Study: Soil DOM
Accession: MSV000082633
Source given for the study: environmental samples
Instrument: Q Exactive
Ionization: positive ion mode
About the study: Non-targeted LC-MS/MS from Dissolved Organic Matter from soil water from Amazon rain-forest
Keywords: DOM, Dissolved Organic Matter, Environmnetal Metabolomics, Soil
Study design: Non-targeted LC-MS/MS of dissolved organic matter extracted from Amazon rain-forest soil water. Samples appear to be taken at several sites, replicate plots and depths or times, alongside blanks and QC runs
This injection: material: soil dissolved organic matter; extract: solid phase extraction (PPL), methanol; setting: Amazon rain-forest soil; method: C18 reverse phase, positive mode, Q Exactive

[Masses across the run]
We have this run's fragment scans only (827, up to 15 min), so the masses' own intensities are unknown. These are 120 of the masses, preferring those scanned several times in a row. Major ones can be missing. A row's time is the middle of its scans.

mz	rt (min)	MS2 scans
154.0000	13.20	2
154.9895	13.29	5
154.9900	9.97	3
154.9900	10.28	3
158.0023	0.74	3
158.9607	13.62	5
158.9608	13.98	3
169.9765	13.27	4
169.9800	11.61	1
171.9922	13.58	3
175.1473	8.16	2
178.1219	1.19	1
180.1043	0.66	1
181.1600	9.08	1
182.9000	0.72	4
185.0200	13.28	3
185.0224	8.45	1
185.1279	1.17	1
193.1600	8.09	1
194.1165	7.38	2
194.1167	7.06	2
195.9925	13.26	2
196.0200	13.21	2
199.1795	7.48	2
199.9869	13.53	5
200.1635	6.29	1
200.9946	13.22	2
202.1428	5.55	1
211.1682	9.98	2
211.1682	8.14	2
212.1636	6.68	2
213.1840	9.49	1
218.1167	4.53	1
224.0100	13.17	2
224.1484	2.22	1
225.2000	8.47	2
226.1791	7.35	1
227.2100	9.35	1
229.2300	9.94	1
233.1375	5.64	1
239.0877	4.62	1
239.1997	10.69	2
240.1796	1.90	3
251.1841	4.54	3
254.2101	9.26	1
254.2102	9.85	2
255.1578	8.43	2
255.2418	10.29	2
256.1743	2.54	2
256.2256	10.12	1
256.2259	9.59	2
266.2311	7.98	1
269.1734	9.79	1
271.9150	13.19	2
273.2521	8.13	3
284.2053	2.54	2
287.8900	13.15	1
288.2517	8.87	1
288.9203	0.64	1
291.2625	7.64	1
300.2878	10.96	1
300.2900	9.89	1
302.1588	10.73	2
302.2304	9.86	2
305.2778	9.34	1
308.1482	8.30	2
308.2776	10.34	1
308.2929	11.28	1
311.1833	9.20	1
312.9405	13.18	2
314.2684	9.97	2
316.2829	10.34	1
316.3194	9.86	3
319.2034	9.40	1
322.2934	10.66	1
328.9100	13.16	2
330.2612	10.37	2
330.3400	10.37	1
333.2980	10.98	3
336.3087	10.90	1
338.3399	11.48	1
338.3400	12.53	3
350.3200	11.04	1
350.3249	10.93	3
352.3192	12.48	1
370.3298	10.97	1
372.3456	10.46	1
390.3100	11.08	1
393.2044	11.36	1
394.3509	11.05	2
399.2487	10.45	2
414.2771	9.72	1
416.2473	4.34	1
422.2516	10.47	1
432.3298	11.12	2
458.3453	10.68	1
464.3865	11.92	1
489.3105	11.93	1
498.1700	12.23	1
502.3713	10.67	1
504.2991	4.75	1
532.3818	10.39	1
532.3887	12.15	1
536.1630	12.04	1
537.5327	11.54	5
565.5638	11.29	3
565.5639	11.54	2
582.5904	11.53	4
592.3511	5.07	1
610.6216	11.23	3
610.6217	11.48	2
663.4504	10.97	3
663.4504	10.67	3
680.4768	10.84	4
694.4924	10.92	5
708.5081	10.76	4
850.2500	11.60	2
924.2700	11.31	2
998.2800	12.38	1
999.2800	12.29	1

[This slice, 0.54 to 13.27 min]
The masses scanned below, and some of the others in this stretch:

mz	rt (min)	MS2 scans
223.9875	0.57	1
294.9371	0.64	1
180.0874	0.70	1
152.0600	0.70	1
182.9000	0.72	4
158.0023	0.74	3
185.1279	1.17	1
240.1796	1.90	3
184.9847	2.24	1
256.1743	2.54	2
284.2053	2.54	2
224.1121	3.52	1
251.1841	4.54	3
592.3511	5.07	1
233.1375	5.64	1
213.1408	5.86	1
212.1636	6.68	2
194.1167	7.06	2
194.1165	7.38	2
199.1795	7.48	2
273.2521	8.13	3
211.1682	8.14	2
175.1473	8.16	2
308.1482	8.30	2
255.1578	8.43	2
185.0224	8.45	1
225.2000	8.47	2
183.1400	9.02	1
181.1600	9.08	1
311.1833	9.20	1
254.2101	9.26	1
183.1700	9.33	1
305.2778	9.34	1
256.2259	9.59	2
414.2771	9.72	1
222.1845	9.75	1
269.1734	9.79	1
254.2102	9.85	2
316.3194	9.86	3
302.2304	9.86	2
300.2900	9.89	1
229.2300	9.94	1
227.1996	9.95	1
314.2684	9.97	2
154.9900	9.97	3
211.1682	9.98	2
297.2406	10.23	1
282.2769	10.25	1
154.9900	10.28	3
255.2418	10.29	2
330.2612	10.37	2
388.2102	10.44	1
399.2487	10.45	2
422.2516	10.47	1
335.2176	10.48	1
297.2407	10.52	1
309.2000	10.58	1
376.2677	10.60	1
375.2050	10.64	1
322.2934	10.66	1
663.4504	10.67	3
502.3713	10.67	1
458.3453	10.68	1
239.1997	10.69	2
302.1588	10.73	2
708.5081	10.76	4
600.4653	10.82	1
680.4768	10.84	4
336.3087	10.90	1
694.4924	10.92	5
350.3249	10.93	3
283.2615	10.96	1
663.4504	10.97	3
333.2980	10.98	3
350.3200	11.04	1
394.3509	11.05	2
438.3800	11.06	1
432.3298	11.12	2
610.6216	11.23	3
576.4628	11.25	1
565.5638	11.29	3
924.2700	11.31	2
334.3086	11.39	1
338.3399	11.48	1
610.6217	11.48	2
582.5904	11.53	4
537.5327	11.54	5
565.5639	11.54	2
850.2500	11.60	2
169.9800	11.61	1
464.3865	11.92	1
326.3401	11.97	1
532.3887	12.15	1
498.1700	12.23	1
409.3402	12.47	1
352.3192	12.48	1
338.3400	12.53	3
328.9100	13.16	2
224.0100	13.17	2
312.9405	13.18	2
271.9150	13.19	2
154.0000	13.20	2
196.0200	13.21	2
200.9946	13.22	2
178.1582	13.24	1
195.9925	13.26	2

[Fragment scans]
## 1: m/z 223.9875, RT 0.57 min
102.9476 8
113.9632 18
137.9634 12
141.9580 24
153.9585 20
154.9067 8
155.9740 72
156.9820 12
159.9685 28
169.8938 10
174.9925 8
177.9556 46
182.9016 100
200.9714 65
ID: Likely inorganic or metal-containing ion. Confidence 0.80.

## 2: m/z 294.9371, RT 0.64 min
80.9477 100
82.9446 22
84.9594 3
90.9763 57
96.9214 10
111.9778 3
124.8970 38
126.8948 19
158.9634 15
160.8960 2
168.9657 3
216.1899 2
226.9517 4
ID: Likely salt cluster ion. Confidence 0.80.

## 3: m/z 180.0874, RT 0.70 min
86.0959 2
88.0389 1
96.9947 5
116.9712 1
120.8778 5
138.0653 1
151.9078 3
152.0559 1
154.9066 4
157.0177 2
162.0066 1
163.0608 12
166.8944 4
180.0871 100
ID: Neutral losses: NH3 to 163.0608. Low-mass fragments fit 138.0653 C6H8N3O+, 88.0389 C3H6NO2+, 86.0959 C5H12N+. Possible markers: 86.0959 (leucine or isoleucine immonium).

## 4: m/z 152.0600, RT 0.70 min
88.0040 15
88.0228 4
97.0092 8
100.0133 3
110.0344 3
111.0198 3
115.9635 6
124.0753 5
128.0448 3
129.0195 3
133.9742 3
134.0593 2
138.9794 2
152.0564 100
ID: Unassigned.

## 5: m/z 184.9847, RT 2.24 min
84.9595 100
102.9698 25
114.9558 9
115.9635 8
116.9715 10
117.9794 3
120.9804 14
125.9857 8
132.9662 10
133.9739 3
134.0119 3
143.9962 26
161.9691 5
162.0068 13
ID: Likely inorganic or metal-containing ion. Confidence 0.80.

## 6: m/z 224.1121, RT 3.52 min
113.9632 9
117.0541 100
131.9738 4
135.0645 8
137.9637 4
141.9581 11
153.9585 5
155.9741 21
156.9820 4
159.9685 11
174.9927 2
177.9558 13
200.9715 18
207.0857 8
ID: Ion formula probably C8H18NO6+. Confidence 0.64.
Peak formulas, by exact mass: 117.0541 = C5H9O3+ | 135.0645 = C5H11O4+ loss of C3H7NO2 | 207.0857 = C8H15O6+ loss of NH3

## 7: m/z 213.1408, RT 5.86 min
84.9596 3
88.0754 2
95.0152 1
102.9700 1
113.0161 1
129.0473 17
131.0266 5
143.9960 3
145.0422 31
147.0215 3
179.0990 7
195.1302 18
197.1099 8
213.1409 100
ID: Neutral losses: H2O to 195.1302.

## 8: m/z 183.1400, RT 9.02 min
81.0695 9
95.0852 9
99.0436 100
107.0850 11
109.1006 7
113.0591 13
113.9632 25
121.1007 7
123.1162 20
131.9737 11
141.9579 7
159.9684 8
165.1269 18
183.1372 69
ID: Not annotated.

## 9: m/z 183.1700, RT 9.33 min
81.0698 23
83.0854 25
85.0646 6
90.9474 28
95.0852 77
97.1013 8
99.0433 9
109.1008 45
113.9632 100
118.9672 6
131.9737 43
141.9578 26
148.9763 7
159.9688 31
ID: No confident match or formula.

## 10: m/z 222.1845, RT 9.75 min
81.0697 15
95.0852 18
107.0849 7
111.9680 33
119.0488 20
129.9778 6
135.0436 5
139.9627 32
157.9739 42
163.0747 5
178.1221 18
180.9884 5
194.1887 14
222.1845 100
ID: Ion formula probably C14H24NO+. Possibly formed in the source.

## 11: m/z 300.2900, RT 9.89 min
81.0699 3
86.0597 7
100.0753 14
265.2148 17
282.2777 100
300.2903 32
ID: Low-mass fragments fit 100.0753 C5H10NO+, 86.0597 C4H8NO+.

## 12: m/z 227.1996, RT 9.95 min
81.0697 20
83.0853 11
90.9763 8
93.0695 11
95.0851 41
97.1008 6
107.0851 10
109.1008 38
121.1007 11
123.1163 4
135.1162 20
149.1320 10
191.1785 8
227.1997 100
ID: Likely formula C14H26O2 ([M+H]+, ion C14H27O2+). Confidence 0.97.
Peak formulas, by exact mass: 81.0697 = C6H9+ | 83.0853 = C6H11+ | 93.0695 = C7H9+ | 95.0851 = C7H11+ | 97.1008 = C7H13+ | 107.0851 = C8H11+ | 109.1008 = C8H13+ | 121.1007 = C9H13+ | 123.1163 = C9H15+ | 149.1320 = C11H17+ | 191.1785 = C14H23+ loss of 2 H2O | 227.1997 = precursor

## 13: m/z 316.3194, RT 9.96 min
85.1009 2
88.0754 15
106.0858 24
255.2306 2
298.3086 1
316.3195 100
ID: Ion formula C19H42NO2+; adduct and structure open. Confidence 1.00.
Peak formulas, by exact mass: 85.1009 = C6H13+ | 298.3086 = C19H40NO+ loss of H2O | 316.3195 = precursor

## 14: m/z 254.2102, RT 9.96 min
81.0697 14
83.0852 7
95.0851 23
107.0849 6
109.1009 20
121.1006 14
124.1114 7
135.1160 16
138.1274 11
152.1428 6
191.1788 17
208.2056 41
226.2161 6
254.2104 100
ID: Ion formula C15H28NO2+; adduct and structure open. Confidence 0.99.
Peak formulas, by exact mass: 81.0697 = C6H9+ | 83.0852 = C6H11+ | 95.0851 = C7H11+ | 107.0849 = C8H11+ | 109.1009 = C8H13+ | 121.1006 = C9H13+ | 124.1114 = C8H14N+ | 135.1160 = C10H15+ | 138.1274 = C9H16N+ | 152.1428 = C10H18N+ | 191.1788 = C14H23+ loss of CH5NO2 | 208.2056 = C14H26N+ loss of CH2O2 | 226.2161 = C14H28NO+ loss of CO | 254.2104 = precursor

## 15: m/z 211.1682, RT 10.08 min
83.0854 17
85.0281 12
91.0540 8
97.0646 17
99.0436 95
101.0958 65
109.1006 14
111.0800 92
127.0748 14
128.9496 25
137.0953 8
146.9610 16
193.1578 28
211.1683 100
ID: Ion formula C13H23O2+; adduct and structure open. Confidence 1.00.
Peak formulas, by exact mass: 83.0854 = C6H11+ | 85.0281 = C4H5O2+ | 91.0540 = C7H7+ | 97.0646 = C6H9O+ | 99.0436 = C5H7O2+ | 101.0958 = C6H13O+ | 109.1006 = C8H13+ | 111.0800 = C7H11O+ | 127.0748 = C7H11O2+ loss of C6H12 | 137.0953 = C9H13O+ loss of C4H10O | 193.1578 = C13H21O+ loss of H2O | 211.1683 = precursor

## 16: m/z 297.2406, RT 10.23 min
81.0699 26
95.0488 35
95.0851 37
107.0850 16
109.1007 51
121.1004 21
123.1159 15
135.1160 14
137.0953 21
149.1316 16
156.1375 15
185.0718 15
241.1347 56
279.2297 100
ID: Ion formula C18H33O3+; adduct and structure open. Confidence 1.00.
Peak formulas, by exact mass: 81.0699 = C6H9+ | 95.0488 = C6H7O+ | 95.0851 = C7H11+ | 107.0850 = C8H11+ | 109.1007 = C8H13+ | 121.1004 = C9H13+ | 123.1159 = C9H15+ | 135.1160 = C10H15+ | 137.0953 = C9H13O+ | 149.1316 = C11H17+

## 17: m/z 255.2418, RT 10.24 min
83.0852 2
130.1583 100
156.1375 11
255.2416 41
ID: Likely formula C15H30N2O ([M+H]+, ion C15H31N2O+). Confidence 0.99. Likely class: Organic carbonic acids and derivatives.
Ranked candidates for C15H30N2O [M+H]+: 1,1-dibutyl-3-cyclohexylurea, CCCCN(CCCC)C(=O)NC1CCCCC1: 0.25 | 3-cyclohexyl-1,1-bis(2-methylpropyl)urea, CC(C)CN(CC(C)C)C(=O)NC1CCCCC1: 0.17 | none of these: 0.58
Peak formulas, by exact mass: 130.1583 = C8H20N+ | 156.1375 = C9H18NO+ loss of C6H13N | 255.2416 = precursor

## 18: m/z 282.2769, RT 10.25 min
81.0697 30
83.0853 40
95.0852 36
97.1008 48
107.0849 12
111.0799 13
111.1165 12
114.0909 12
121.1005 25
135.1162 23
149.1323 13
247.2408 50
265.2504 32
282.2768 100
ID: Tentatively the lipid FA 18:1 amide (C18H35NO, [M+H]+). Confidence 0.51.
Peak formulas, by exact mass: 81.0697 = C6H9+ | 83.0853 = C6H11+ | 95.0852 = C7H11+ | 97.1008 = C7H13+ | 107.0849 = C8H11+ | 111.0799 = C7H11O+ | 111.1165 = C8H15+ | 114.0909 = C6H12NO+ | 121.1005 = C9H13+ | 135.1162 = C10H15+ | 149.1323 = C11H17+ | 247.2408 = C18H31+ loss of H2O + NH3 | 282.2768 = precursor

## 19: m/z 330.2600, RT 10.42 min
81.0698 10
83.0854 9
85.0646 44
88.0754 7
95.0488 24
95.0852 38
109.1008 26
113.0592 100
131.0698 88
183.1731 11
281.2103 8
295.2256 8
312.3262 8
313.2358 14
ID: Ion formula C16H37NNaO4+; adduct and structure open. This ion alone may not settle the call. Confidence 0.98.
Peak formulas, by exact mass: 81.0698 = C6H9+ | 83.0854 = C6H11+ | 85.0646 = C5H9O+ | 88.0754 = C4H10NO+ | 95.0488 = C6H7O+ | 95.0852 = C7H11+ | 109.1008 = C8H13+ | 113.0592 = C6H9O2+ | 131.0698 = C6H11O3+

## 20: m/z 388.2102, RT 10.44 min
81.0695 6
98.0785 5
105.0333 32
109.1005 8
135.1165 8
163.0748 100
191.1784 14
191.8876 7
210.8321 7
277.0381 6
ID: Ion formula C22H30NO5+; adduct and structure open. Confidence 0.99.
Peak formulas, by exact mass: 81.0695 = C6H9+ | 105.0333 = C7H5O+ | 109.1005 = C8H13+ | 135.1165 = C10H15+ | 163.0748 = C10H11O2+ | 191.1784 = C14H23+

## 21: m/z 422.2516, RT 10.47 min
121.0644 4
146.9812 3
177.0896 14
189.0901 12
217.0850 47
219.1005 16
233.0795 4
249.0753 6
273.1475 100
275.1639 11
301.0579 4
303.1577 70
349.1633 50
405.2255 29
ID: Likely formula C23H32O6 ([M+NH4]+, ion C23H36NO6+). Confidence 0.88.
Peak formulas, by exact mass: 177.0896 = C11H13O2+ | 189.0901 = C12H13O2+ | 217.0850 = C13H13O3+ | 219.1005 = C13H15O3+ | 249.0753 = C13H13O5+ | 273.1475 = C17H21O3+ | 275.1639 = C17H23O3+ | 303.1577 = C18H23O4+ | 349.1633 = C19H25O6+ loss of C4H11N | 405.2255 = C23H33O6+ loss of NH3

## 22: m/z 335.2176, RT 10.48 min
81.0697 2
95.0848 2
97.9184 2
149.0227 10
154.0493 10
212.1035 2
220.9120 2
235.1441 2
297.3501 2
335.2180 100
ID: Ion formula C18H32NaO4+; adduct and structure open. This ion alone may not settle the call.

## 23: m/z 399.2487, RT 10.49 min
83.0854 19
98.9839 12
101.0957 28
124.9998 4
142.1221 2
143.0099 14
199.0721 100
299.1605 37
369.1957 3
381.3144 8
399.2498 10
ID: Neutral formula C18H39O7P ([M+H]+); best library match Tri(butoxyethyl)phosphate, SMILES CCCCOCCOP(=O)(OCCOCCCC)OCCOCCCC.
Peak formulas, by exact mass: 83.0854 = C6H11+ | 98.9839 = H4O4P+ | 101.0957 = C6H13O+ | 124.9998 = C2H6O4P+ | 143.0099 = C2H8O5P+ | 199.0721 = C6H16O5P+ | 299.1605 = C12H28O6P+ | 399.2498 = precursor

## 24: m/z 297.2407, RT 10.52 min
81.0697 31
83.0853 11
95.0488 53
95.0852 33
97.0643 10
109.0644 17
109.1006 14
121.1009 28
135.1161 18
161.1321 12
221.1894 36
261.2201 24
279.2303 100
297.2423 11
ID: Ion formula C18H33O3+; adduct and structure open. Confidence 0.98.
Ranked candidates for C18H32O3 [M+H]+: CCCCCCCCCCC(=O)CCC(=O)CCC(C)=O (in silico): 0.10 | octadecane-3,6,9-trione, CCCCCCCCCC(=O)CCC(=O)CCC(=O)CC: 0.03 | none of these: 0.87
Peak formulas, by exact mass: 81.0697 = C6H9+ | 83.0853 = C6H11+ | 95.0488 = C6H7O+ | 95.0852 = C7H11+ | 97.0643 = C6H9O+ | 109.0644 = C7H9O+ | 109.1006 = C8H13+ | 121.1009 = C9H13+ | 135.1161 = C10H15+ | 161.1321 = C12H17+ | 221.1894 = C15H25O+ loss of C3H8O2 | 261.2201 = C18H29O+ loss of 2 H2O | 279.2303 = C18H31O2+ loss of H2O | 297.2423 = precursor

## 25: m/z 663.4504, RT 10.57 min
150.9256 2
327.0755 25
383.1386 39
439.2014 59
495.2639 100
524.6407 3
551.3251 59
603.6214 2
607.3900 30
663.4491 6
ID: C42H63O4P, seen as [M+H]+. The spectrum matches Tris(2,4-di-tert-butylphenyl)phosphate, CC(C)(C)c1ccc(OP(=O)(Oc2ccc(C(C)(C)C)cc2C(C)(C)C)Oc2ccc(C(C)(C)C)cc2C(C)(C)C)c(C(C)(C)C)c1 (MSI level 2).
Peak formulas, by exact mass: 383.1386 = C22H24O4P+ | 439.2014 = C26H32O4P+ | 495.2639 = C30H40O4P+ | 551.3251 = C34H48O4P+ | 607.3900 = C38H56O4P+ loss of C4H8 | 663.4491 = precursor

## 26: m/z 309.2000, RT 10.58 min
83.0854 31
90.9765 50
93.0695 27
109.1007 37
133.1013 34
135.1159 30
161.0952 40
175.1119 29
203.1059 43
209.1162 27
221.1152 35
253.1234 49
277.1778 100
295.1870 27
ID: Low-mass fragments fit 161.0952 C11H13O+, 135.1159 C10H15+, 109.1007 C8H13+, 93.0695 C7H9+, 83.0854 C6H11+.

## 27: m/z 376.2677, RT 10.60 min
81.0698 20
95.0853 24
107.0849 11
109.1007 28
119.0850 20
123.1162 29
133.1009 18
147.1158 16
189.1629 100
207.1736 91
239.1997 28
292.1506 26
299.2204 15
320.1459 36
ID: Likely formula C19H34O6 ([M+NH4]+, ion C19H38NO6+). Confidence 0.96.
Peak formulas, by exact mass: 81.0698 = C6H9+ | 95.0853 = C7H11+ | 107.0849 = C8H11+ | 109.1007 = C8H13+ | 119.0850 = C9H11+ | 123.1162 = C9H15+ | 133.1009 = C10H13+ | 147.1158 = C11H15+ | 189.1629 = C14H21+ | 239.1997 = C15H27O2+ | 299.2204 = C17H31O4+ loss of C2H7NO2

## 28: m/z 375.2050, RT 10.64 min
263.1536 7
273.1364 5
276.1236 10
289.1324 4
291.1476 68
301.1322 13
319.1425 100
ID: Likely formula C24H26N2O2 ([M+H]+, ion C24H27N2O2+). Confidence 0.76.
Peak formulas, by exact mass: 263.1536 = C18H19N2+ | 289.1324 = C19H17N2O+ loss of C5H10O | 291.1476 = C19H19N2O+ loss of C5H8O | 301.1322 = C20H17N2O+ loss of C4H10O | 319.1425 = C20H19N2O2+ loss of C4H8

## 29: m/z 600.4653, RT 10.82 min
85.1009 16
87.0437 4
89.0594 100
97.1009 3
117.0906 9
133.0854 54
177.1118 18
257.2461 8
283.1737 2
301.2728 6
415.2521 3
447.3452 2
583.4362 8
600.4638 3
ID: Likely formula C30H62O10 ([M+NH4]+, ion C30H66NO10+). Confidence 0.96. Likely class: Organooxygen compounds.
Ranked candidates for C30H62O10 [M+NH4]+: CCCCCCCCCCOCC(C)OCC(C)OCCOCCOCCOCCOCCOCCOCCO: 0.51 | Polidocanol, CCCCCCCCCCCCOCCOCCOCCOCCOCCOCCOCCOCCOCCO: 0.03 | none of these: 0.46
Peak formulas, by exact mass: 85.1009 = C6H13+ | 89.0594 = C4H9O2+ | 117.0906 = C6H13O2+ | 133.0854 = C6H13O3+ | 177.1118 = C8H17O4+ | 257.2461 = C16H33O2+ | 301.2728 = C18H37O3+ | 600.4638 = precursor

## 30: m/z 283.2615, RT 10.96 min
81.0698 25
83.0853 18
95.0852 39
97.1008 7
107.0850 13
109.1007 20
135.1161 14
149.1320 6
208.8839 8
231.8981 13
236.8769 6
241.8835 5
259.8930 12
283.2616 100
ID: Ion formula C18H35O2+; adduct and structure open. Confidence 1.00.
Peak formulas, by exact mass: 81.0698 = C6H9+ | 83.0853 = C6H11+ | 95.0852 = C7H11+ | 97.1008 = C7H13+ | 107.0850 = C8H11+ | 109.1007 = C8H13+ | 135.1161 = C10H15+ | 149.1320 = C11H17+ | 283.2616 = precursor

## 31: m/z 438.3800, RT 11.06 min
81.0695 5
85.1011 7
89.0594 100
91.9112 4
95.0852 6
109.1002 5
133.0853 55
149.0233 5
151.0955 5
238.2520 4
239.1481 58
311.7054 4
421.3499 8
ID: Low-mass fragments fit 133.0853 C6H13O3+, 95.0852 C7H11+, 89.0594 C4H9O2+, 85.1011 C6H13+. Possible markers: 133.0853 (polyethylene glycol unit), 89.0594 (polyethylene glycol unit).

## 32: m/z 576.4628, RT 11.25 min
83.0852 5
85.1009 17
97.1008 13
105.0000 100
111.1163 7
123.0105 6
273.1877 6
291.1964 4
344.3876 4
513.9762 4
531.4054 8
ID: Ion formula C32H66NO5S+; adduct and structure open. Confidence 0.96. Likely class: Carboxylic acids and derivatives.
Peak formulas, by exact mass: 83.0852 = C6H11+ | 85.1009 = C6H13+ | 97.1008 = C7H13+ | 105.0000 = C3H5O2S+ | 111.1163 = C8H15+ | 123.0105 = C3H7O3S+ | 273.1877 = C15H29O2S+ | 531.4054 = C30H59O5S+ loss of C2H7N

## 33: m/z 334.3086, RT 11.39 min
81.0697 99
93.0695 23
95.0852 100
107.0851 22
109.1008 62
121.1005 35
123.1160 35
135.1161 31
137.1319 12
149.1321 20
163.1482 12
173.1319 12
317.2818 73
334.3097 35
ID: Ion formula C22H40NO+; adduct and structure open. Confidence 1.00.
Peak formulas, by exact mass: 81.0697 = C6H9+ | 93.0695 = C7H9+ | 95.0852 = C7H11+ | 107.0851 = C8H11+ | 109.1008 = C8H13+ | 121.1005 = C9H13+ | 123.1160 = C9H15+ | 135.1161 = C10H15+ | 137.1319 = C10H17+ | 149.1321 = C11H17+ | 163.1482 = C12H19+ | 173.1319 = C13H17+ | 317.2818 = C22H37O+ loss of NH3 | 334.3097 = precursor

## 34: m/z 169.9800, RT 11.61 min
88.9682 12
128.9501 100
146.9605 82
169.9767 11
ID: Likely inorganic or metal-containing ion. Confidence 0.80.

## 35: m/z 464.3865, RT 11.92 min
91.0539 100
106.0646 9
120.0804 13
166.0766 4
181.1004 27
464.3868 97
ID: Ion formula C32H50NO+; adduct and structure open. Confidence 1.00.
Peak formulas, by exact mass: 91.0539 = C7H7+ | 106.0646 = C7H8N+ | 120.0804 = C8H10N+ | 181.1004 = C14H13+ | 464.3868 = precursor

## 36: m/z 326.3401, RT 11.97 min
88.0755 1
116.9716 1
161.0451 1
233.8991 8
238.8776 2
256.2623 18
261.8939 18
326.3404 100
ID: Ion formula probably C21H44NO+.

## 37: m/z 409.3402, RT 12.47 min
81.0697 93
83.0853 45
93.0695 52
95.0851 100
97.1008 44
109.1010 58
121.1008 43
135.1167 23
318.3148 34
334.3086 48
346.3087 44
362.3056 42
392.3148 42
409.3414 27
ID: Ion formula C24H45N2O3+; adduct and structure open. Confidence 0.99.
Peak formulas, by exact mass: 81.0697 = C6H9+ | 83.0853 = C6H11+ | 93.0695 = C7H9+ | 95.0851 = C7H11+ | 97.1008 = C7H13+ | 109.1010 = C8H13+ | 121.1008 = C9H13+ | 135.1167 = C10H15+ | 318.3148 = C22H40N+ loss of C2H5NO3 | 334.3086 = C22H40NO+ loss of C2H5NO2 | 346.3087 = C23H40NO+ loss of CH5NO2 | 392.3148 = C24H42NO3+ loss of NH3 | 409.3414 = precursor

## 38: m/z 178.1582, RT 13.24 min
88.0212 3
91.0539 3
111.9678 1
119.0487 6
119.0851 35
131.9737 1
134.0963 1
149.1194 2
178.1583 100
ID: Ion formula C12H20N+; adduct and structure open. Confidence 0.99.
Peak formulas, by exact mass: 91.0539 = C7H7+ loss of C5H13N | 119.0851 = C9H11+ loss of C3H9N | 178.1583 = precursor

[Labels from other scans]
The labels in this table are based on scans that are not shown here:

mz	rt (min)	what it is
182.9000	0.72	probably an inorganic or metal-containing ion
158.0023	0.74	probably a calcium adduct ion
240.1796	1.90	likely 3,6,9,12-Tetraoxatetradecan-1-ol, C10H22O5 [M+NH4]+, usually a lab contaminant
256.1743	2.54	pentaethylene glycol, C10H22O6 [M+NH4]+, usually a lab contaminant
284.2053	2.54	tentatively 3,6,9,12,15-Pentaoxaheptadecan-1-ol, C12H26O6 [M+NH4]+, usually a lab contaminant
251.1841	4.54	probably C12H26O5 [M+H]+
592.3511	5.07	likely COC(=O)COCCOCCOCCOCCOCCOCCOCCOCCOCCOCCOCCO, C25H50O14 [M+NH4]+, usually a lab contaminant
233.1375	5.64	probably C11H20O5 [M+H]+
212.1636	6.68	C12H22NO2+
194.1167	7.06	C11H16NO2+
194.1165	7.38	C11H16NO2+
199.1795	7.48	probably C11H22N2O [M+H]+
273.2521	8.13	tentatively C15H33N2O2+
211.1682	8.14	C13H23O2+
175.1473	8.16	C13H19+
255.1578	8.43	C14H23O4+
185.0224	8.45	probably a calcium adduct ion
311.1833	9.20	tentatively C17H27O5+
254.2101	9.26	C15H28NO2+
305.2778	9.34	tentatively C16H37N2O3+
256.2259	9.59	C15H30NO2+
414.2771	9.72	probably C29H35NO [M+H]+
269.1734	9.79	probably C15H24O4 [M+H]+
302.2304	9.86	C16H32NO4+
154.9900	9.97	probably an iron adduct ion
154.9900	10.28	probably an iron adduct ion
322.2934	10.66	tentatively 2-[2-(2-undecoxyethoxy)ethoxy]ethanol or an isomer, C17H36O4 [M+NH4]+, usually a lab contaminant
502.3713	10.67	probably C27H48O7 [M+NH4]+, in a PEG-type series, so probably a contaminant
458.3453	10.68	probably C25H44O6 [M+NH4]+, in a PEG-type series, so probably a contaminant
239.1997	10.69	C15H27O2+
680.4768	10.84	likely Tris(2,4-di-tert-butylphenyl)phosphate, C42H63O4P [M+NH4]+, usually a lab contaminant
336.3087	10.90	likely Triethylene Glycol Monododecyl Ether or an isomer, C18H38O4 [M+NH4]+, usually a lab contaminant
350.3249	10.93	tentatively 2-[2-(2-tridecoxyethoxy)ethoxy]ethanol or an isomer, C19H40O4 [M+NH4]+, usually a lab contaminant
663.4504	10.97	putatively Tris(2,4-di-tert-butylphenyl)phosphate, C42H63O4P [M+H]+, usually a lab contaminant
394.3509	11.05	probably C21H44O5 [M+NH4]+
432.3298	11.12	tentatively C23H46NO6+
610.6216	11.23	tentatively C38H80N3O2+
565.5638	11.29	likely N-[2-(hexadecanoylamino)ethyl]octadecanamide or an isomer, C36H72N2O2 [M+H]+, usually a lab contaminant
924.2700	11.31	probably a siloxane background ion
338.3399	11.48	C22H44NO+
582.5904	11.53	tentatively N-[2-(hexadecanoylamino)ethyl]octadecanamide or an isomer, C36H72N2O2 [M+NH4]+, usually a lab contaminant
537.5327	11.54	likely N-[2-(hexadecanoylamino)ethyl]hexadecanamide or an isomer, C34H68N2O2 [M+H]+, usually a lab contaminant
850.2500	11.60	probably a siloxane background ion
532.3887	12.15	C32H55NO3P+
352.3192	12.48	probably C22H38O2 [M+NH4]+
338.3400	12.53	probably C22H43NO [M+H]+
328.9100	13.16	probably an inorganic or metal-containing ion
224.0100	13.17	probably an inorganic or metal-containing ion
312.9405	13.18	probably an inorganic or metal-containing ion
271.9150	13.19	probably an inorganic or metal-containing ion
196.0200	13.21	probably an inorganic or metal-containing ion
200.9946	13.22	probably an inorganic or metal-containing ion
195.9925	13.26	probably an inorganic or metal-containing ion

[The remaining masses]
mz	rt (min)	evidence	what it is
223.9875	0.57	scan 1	probably an inorganic or metal-containing ion
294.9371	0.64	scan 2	probably a salt cluster ion
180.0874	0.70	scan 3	unlabelled
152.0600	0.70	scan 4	unlabelled
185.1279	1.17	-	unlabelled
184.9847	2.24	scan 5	probably an inorganic or metal-containing ion
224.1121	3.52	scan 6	tentatively C8H18NO6+
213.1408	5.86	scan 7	unlabelled
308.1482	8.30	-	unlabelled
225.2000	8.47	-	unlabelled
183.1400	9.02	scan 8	unlabelled
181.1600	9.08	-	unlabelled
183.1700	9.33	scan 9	unlabelled
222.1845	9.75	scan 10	tentatively C14H24NO+
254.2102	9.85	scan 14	C15H28NO2+
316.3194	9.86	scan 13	C19H42NO2+
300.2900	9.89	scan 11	unlabelled
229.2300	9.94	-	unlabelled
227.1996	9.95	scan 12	probably C14H26O2 [M+H]+
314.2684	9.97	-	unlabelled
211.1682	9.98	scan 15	C13H23O2+
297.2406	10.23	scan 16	C18H33O3+
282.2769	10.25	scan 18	tentatively FA 18:1 amide, C18H35NO [M+H]+, usually a lab contaminant
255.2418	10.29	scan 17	probably C15H30N2O [M+H]+
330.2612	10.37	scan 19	probably C16H37NNaO4+
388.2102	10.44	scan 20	C22H30NO5+
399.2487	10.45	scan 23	putatively Tri(butoxyethyl)phosphate, C18H39O7P [M+H]+, usually a lab contaminant
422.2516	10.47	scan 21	probably C23H32O6 [M+NH4]+
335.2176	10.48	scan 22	probably C18H32NaO4+
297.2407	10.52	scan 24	C18H33O3+
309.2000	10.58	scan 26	unlabelled
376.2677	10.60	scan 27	probably C19H34O6 [M+NH4]+
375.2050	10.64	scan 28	probably C24H26N2O2 [M+H]+
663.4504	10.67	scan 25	putatively Tris(2,4-di-tert-butylphenyl)phosphate, C42H63O4P [M+H]+, usually a lab contaminant
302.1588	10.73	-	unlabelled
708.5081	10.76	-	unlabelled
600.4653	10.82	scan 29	probably C30H62O10 [M+NH4]+, in a PEG-type series, so probably a contaminant
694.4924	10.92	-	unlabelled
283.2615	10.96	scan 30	C18H35O2+
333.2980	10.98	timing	probably [M+H]+ of the molecule that gives 350.3249 (tentatively 2-[2-(2-tridecoxyethoxy)ethoxy]ethanol or an isomer), usually a lab contaminant
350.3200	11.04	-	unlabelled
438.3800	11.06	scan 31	unlabelled
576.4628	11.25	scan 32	C32H66NO5S+
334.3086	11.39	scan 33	C22H40NO+
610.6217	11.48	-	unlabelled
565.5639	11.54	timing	probably [M+H]+ of the molecule that gives 582.5904 (tentatively N-[2-(hexadecanoylamino)ethyl]octadecanamide or an isomer), usually a lab contaminant
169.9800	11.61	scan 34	probably an inorganic or metal-containing ion
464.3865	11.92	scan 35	C32H50NO+
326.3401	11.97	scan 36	tentatively C21H44NO+
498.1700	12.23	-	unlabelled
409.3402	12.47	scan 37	C24H45N2O3+
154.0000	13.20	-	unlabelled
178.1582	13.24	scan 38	C12H20N+

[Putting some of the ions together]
- At 10.93 min, 2 masses probably come from one molecule, tentatively 2-[2-(2-tridecoxyethoxy)ethoxy]ethanol or an isomer (C19H40O4), usually a lab contaminant: 350.3249 [M+NH4]+ and 333.2980 [M+H]+.
- At 11.53 min, 2 masses probably come from one molecule, tentatively N-[2-(hexadecanoylamino)ethyl]octadecanamide or an isomer (C36H72N2O2), usually a lab contaminant: 582.5904 [M+NH4]+ and 565.5639 [M+H]+.